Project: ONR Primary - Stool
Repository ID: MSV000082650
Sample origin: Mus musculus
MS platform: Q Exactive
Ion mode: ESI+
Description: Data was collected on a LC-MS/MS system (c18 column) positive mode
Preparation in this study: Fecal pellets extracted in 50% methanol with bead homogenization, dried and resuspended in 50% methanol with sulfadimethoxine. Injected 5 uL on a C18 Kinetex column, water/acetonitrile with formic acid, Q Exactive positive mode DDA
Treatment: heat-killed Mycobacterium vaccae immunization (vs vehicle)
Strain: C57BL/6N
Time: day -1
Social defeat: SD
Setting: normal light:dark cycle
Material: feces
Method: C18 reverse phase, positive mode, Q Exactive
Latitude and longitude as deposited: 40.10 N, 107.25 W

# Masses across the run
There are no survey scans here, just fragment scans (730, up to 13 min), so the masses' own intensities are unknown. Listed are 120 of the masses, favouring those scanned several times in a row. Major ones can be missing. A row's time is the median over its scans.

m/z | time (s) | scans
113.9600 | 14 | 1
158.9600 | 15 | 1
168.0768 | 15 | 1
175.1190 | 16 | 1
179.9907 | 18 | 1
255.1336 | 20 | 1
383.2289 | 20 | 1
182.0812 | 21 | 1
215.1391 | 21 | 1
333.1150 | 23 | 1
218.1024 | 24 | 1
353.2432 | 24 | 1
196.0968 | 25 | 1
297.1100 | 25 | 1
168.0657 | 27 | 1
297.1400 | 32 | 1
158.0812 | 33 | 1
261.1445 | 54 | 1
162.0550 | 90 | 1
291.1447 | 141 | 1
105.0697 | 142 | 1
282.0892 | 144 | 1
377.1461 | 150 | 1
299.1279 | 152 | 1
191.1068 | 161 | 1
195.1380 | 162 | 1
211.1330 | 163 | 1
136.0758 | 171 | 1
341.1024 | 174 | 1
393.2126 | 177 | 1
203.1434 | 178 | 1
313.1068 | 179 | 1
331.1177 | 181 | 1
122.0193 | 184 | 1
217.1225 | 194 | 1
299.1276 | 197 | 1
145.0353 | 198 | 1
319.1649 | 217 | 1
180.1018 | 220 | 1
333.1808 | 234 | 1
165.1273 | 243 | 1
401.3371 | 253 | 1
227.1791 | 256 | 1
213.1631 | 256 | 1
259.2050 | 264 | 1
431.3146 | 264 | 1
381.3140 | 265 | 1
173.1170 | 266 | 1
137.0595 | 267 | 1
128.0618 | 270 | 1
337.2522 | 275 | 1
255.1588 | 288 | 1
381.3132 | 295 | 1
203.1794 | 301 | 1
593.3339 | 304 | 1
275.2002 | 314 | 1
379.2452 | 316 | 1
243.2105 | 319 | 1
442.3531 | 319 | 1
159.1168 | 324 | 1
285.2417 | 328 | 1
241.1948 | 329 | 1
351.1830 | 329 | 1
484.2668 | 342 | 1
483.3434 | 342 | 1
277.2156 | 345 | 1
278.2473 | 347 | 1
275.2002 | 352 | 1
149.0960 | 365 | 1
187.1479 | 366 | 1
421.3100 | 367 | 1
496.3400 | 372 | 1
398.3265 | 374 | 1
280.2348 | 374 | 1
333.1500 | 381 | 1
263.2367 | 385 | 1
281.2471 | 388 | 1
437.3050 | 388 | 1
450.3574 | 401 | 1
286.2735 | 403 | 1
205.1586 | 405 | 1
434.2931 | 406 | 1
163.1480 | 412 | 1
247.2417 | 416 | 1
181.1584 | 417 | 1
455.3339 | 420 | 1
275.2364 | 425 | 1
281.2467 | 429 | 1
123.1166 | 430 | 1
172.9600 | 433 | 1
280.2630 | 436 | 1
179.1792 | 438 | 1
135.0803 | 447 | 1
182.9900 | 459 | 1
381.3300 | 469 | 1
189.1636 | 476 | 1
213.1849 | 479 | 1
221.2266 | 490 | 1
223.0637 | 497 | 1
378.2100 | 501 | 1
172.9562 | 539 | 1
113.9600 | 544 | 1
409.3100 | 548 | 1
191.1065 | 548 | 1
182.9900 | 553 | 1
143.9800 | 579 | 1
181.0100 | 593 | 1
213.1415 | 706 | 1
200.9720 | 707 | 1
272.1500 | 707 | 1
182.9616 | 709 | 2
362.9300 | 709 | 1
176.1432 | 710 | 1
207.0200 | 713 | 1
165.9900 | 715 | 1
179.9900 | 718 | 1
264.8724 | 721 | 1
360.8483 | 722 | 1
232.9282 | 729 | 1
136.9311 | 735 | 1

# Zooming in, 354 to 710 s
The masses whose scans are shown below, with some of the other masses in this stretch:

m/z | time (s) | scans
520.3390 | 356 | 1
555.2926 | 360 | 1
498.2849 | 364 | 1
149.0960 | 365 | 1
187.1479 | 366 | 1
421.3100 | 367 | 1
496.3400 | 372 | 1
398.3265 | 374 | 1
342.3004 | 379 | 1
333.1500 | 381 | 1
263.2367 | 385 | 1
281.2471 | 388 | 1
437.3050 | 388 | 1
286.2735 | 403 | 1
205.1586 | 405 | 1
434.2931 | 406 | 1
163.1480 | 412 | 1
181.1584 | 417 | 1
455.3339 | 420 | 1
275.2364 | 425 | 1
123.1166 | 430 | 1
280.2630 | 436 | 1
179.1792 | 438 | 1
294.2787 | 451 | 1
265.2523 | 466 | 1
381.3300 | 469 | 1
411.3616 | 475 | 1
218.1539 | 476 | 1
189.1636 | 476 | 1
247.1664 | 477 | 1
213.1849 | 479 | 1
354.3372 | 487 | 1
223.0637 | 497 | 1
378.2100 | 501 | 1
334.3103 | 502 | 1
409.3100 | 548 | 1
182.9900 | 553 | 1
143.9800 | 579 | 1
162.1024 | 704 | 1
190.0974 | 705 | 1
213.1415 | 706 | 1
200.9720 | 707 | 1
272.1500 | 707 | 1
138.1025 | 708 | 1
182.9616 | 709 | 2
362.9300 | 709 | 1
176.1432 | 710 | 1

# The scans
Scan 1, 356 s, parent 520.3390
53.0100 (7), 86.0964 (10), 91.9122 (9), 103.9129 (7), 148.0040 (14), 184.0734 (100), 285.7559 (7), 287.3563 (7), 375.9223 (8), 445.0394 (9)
Likely the lipid LPC 18:2 (C26H50NO7P, [M+H]+). Estimated probability 0.73.
Peaks:
  86.0964 C5H12N+
  184.0734 C5H15NO4P+

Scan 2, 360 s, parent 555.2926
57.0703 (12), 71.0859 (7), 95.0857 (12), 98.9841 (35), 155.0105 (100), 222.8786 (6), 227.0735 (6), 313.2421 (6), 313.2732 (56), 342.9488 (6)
Tentatively the lipid LPI 16:0 (C25H49O12P, [M+H-H2O]+). Estimated probability 0.63.
Peaks:
  57.0703 C4H9+
  71.0859 C5H11+
  95.0857 C7H11+
  98.9841 H4O4P+
  155.0105 C3H8O5P+
  313.2732 C19H37O3+

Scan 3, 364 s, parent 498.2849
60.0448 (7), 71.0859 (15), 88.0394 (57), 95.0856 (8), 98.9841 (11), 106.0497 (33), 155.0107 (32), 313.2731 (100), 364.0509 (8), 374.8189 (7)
Tentatively the lipid LPS 16:0 (C22H44NO9P, [M+H]+). Estimated probability 0.53.
Peaks:
  60.0448 C2H6NO+
  71.0859 C5H11+
  88.0394 C3H6NO2+
  95.0856 C7H11+
  98.9841 H4O4P+
  106.0497 C3H8NO3+
  155.0107 C3H8O5P+
  313.2731 C19H37O3+

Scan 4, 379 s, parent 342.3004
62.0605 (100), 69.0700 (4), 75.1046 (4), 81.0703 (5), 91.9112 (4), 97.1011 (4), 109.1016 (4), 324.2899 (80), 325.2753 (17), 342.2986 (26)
Ion C20H40NO3+, likely [M+H]+ of C20H39NO3; structure open. Estimated probability 0.93. Class: Organonitrogen compounds.
Peaks:
  62.0605 C2H8NO+
  81.0703 C6H9+
  97.1011 C7H13+
  324.2899 C20H38NO2+ (loss of H2O)
  325.2753 C20H37O3+ (loss of NH3)
  342.2986 C20H40NO3+ precursor

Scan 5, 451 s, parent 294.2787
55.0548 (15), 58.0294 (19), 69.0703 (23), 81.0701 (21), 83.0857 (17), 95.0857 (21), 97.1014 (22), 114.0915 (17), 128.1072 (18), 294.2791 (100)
Ion formula C19H36NO+; adduct and structure open. Estimated probability 0.99.
Peaks:
  55.0548 C4H7+
  58.0294 C2H4NO+
  69.0703 C5H9+
  81.0701 C6H9+
  83.0857 C6H11+
  95.0857 C7H11+
  97.1014 C7H13+
  114.0915 C6H12NO+
  128.1072 C7H14NO+
  294.2791 C19H36NO+ precursor

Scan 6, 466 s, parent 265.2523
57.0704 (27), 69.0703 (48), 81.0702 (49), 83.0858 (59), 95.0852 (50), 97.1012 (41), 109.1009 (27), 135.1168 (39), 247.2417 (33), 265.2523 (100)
Ion formula C18H33O+; adduct and structure open. Estimated probability 1.00. Class: Fatty Acyls.
Peaks:
  57.0704 C4H9+
  69.0703 C5H9+
  81.0702 C6H9+
  83.0858 C6H11+
  95.0852 C7H11+
  97.1012 C7H13+
  109.1009 C8H13+
  135.1168 C10H15+
  247.2417 C18H31+ (loss of H2O)
  265.2523 C18H33O+ precursor

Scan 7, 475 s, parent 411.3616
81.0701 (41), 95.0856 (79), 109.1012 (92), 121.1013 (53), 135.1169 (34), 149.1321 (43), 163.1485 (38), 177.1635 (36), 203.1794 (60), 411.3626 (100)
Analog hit: 24(S)-hydroxycholesterol | CC(C)C(O)CCC(C)C1CCC2C3CC=C4CC(O)CCC4(C)C3CCC12C | [M+H-H2O]+ | delta +26.0157 | +C2H2. That gives C29H47O+. Most simply C2H2 more (two carbons and a double bond), position undetermined. The scaffold is a hypothesis.
Peaks:
  81.0701 C6H9+
  95.0856 C7H11+
  109.1012 C8H13+
  121.1013 C9H13+
  135.1169 C10H15+
  149.1321 C11H17+
  163.1485 C12H19+
  177.1635 C13H21+
  203.1794 C15H23+
  411.3626 C29H47O+ precursor

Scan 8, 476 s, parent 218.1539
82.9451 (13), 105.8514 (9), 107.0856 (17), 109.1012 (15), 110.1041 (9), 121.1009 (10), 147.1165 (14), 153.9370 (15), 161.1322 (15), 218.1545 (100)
Ion formula C14H20NO+; adduct and structure open. Estimated probability 0.93.
Peaks:
  107.0856 C8H11+
  109.1012 C8H13+
  121.1009 C9H13+ (loss of C5H7NO)
  147.1165 C11H15+ (loss of C3H5NO)
  161.1322 C12H17+ (loss of C2H3NO)
  218.1545 C14H20NO+ precursor

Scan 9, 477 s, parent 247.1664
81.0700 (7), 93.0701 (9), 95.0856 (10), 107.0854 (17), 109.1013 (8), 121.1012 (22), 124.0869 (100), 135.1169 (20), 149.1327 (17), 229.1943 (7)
Ion formula C12H19N6+; adduct and structure open. Estimated probability 0.98.
Peaks:
  81.0700 C6H9+
  93.0701 C7H9+
  95.0856 C7H11+
  107.0854 C8H11+
  109.1013 C8H13+
  124.0869 C6H10N3+

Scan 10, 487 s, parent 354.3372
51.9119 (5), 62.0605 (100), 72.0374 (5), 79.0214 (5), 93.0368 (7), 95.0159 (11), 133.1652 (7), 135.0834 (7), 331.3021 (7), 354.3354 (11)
[M+H]+ of NAE 20:1, C22H43NO2 (rule-based lipid annotation). Double-bond position and branching are not determined.
Peaks:
  62.0605 C2H8NO+
  354.3354 C22H44NO2+ precursor

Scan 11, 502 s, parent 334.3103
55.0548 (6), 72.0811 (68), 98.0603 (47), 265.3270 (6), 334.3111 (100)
Ion formula C22H40NO+; adduct and structure open. Estimated probability 1.00. Class: Pyrrolidines.
Peaks:
  55.0548 C4H7+
  72.0811 C4H10N+
  98.0603 C5H8NO+
  334.3111 C22H40NO+ precursor

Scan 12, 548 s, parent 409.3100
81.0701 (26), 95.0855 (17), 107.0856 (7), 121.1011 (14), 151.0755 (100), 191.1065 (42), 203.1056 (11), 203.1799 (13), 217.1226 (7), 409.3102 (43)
Ion formula C28H41O2+; adduct and structure open. Estimated probability 0.99. Class: Prenol lipids.
Peaks:
  81.0701 C6H9+
  95.0855 C7H11+
  107.0856 C8H11+
  121.1011 C9H13+
  151.0755 C9H11O2+
  191.1065 C12H15O2+
  203.1799 C15H23+
  217.1226 C14H17O2+
  409.3102 C28H41O2+ precursor
Possible structures for C28H42O3 [M+H-H2O]+ (probability):
  13'-Hydroxy-gamma-tocotrienol, CC(=CCCC(C)=CCCC(C)=CCCC1(C)CCc2cc(O)c(C)c(C)c2O1)CO: 0.13
  none of these: 0.87

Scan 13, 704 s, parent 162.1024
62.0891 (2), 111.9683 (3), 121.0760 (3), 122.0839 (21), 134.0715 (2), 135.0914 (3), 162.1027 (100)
Ion formula C9H12N3+; adduct and structure open. Estimated probability 1.00.
Peaks:
  121.0760 C7H9N2+ (loss of C2H3N)
  122.0839 C7H10N2+•
  134.0715 C7H8N3+ (loss of C2H4)
  135.0914 C8H11N2+ (loss of HCN)
  162.1027 C9H12N3+ precursor

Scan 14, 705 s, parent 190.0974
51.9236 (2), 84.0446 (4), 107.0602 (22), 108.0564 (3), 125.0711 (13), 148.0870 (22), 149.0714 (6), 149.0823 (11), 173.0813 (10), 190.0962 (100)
Ion formula C10H12N3O+; adduct and structure open. Estimated probability 0.99.
Peaks:
  84.0446 C4H6NO+
  107.0602 C6H7N2+ (loss of C4H5NO)
  108.0564 C5H6N3+ (loss of C5H6O)
  125.0711 C6H9N2O+ (loss of C4H3N)
  148.0870 C8H10N3+ (loss of C2H2O)
  149.0714 C8H9N2O+ (loss of C2H3N)
  190.0962 C10H12N3O+ precursor

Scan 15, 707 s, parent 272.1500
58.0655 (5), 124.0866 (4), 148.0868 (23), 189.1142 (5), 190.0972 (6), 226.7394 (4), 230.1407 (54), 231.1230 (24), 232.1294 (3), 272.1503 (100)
Ion formula C14H18N5O+; adduct and structure open. This ion alone may not settle the call. Estimated probability 0.94.
Peaks:
  58.0655 C3H8N+
  124.0866 C6H10N3+
  148.0868 C8H10N3+
  189.1142 C10H13N4+ (loss of C4H5NO)
  190.0972 C10H12N3O+ (loss of C4H6N2)
  230.1407 C12H16N5+ (loss of C2H2O)
  272.1503 C14H18N5O+ precursor

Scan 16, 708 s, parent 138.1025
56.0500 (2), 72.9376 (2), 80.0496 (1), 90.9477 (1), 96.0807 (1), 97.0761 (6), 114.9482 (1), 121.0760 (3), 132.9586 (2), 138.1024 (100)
Ion formula C7H12N3+; adduct and structure open. Estimated probability 1.00.
Peaks:
  56.0500 C3H6N+ (loss of C4H6N2)
  80.0496 C5H6N+ (loss of C2H6N2)
  96.0807 C6H10N+ (loss of CH2N2)
  97.0761 C5H9N2+ (loss of C2H3N)
  121.0760 C7H9N2+ (loss of NH3)
  138.1024 C7H12N3+ precursor

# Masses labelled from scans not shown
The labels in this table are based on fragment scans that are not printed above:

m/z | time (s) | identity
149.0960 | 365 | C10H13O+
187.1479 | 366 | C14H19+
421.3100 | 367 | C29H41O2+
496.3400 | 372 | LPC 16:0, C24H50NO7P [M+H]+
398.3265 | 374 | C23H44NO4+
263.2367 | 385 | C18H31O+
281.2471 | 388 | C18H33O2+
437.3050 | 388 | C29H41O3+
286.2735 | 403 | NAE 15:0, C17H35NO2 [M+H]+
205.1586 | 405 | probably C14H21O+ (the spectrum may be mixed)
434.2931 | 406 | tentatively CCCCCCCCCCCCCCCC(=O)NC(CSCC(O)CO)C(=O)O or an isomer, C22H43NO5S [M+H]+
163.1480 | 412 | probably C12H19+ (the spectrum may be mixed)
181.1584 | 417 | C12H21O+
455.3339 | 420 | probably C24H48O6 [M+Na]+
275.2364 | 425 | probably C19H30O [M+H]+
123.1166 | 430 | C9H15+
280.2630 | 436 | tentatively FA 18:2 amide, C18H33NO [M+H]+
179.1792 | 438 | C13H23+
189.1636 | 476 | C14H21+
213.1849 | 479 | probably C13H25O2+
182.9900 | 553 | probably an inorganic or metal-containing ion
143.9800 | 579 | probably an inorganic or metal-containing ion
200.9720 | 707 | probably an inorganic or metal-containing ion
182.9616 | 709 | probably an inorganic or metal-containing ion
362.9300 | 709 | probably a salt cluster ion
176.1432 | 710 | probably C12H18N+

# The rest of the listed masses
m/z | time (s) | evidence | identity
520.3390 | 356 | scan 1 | likely LPC 18:2, C26H50NO7P [M+H]+
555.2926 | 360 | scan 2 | tentatively LPI 16:0, C25H49O12P [M+H-H2O]+
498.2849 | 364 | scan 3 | tentatively LPS 16:0, C22H44NO9P [M+H]+
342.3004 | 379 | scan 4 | probably C20H39NO3 [M+H]+
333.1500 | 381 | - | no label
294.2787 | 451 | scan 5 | C19H36NO+
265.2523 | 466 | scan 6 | C18H33O+
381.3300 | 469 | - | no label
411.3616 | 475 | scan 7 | C29H47O+
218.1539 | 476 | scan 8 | C14H20NO+
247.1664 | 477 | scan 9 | C12H19N6+
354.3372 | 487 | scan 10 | NAE 20:1, C22H43NO2 [M+H]+
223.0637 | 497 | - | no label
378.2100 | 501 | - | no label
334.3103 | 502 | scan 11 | C22H40NO+
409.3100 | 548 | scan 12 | C28H41O2+
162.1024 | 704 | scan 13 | C9H12N3+
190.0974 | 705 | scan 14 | C10H12N3O+
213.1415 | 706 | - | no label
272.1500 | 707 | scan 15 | probably C14H18N5O+
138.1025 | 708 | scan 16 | C7H12N3+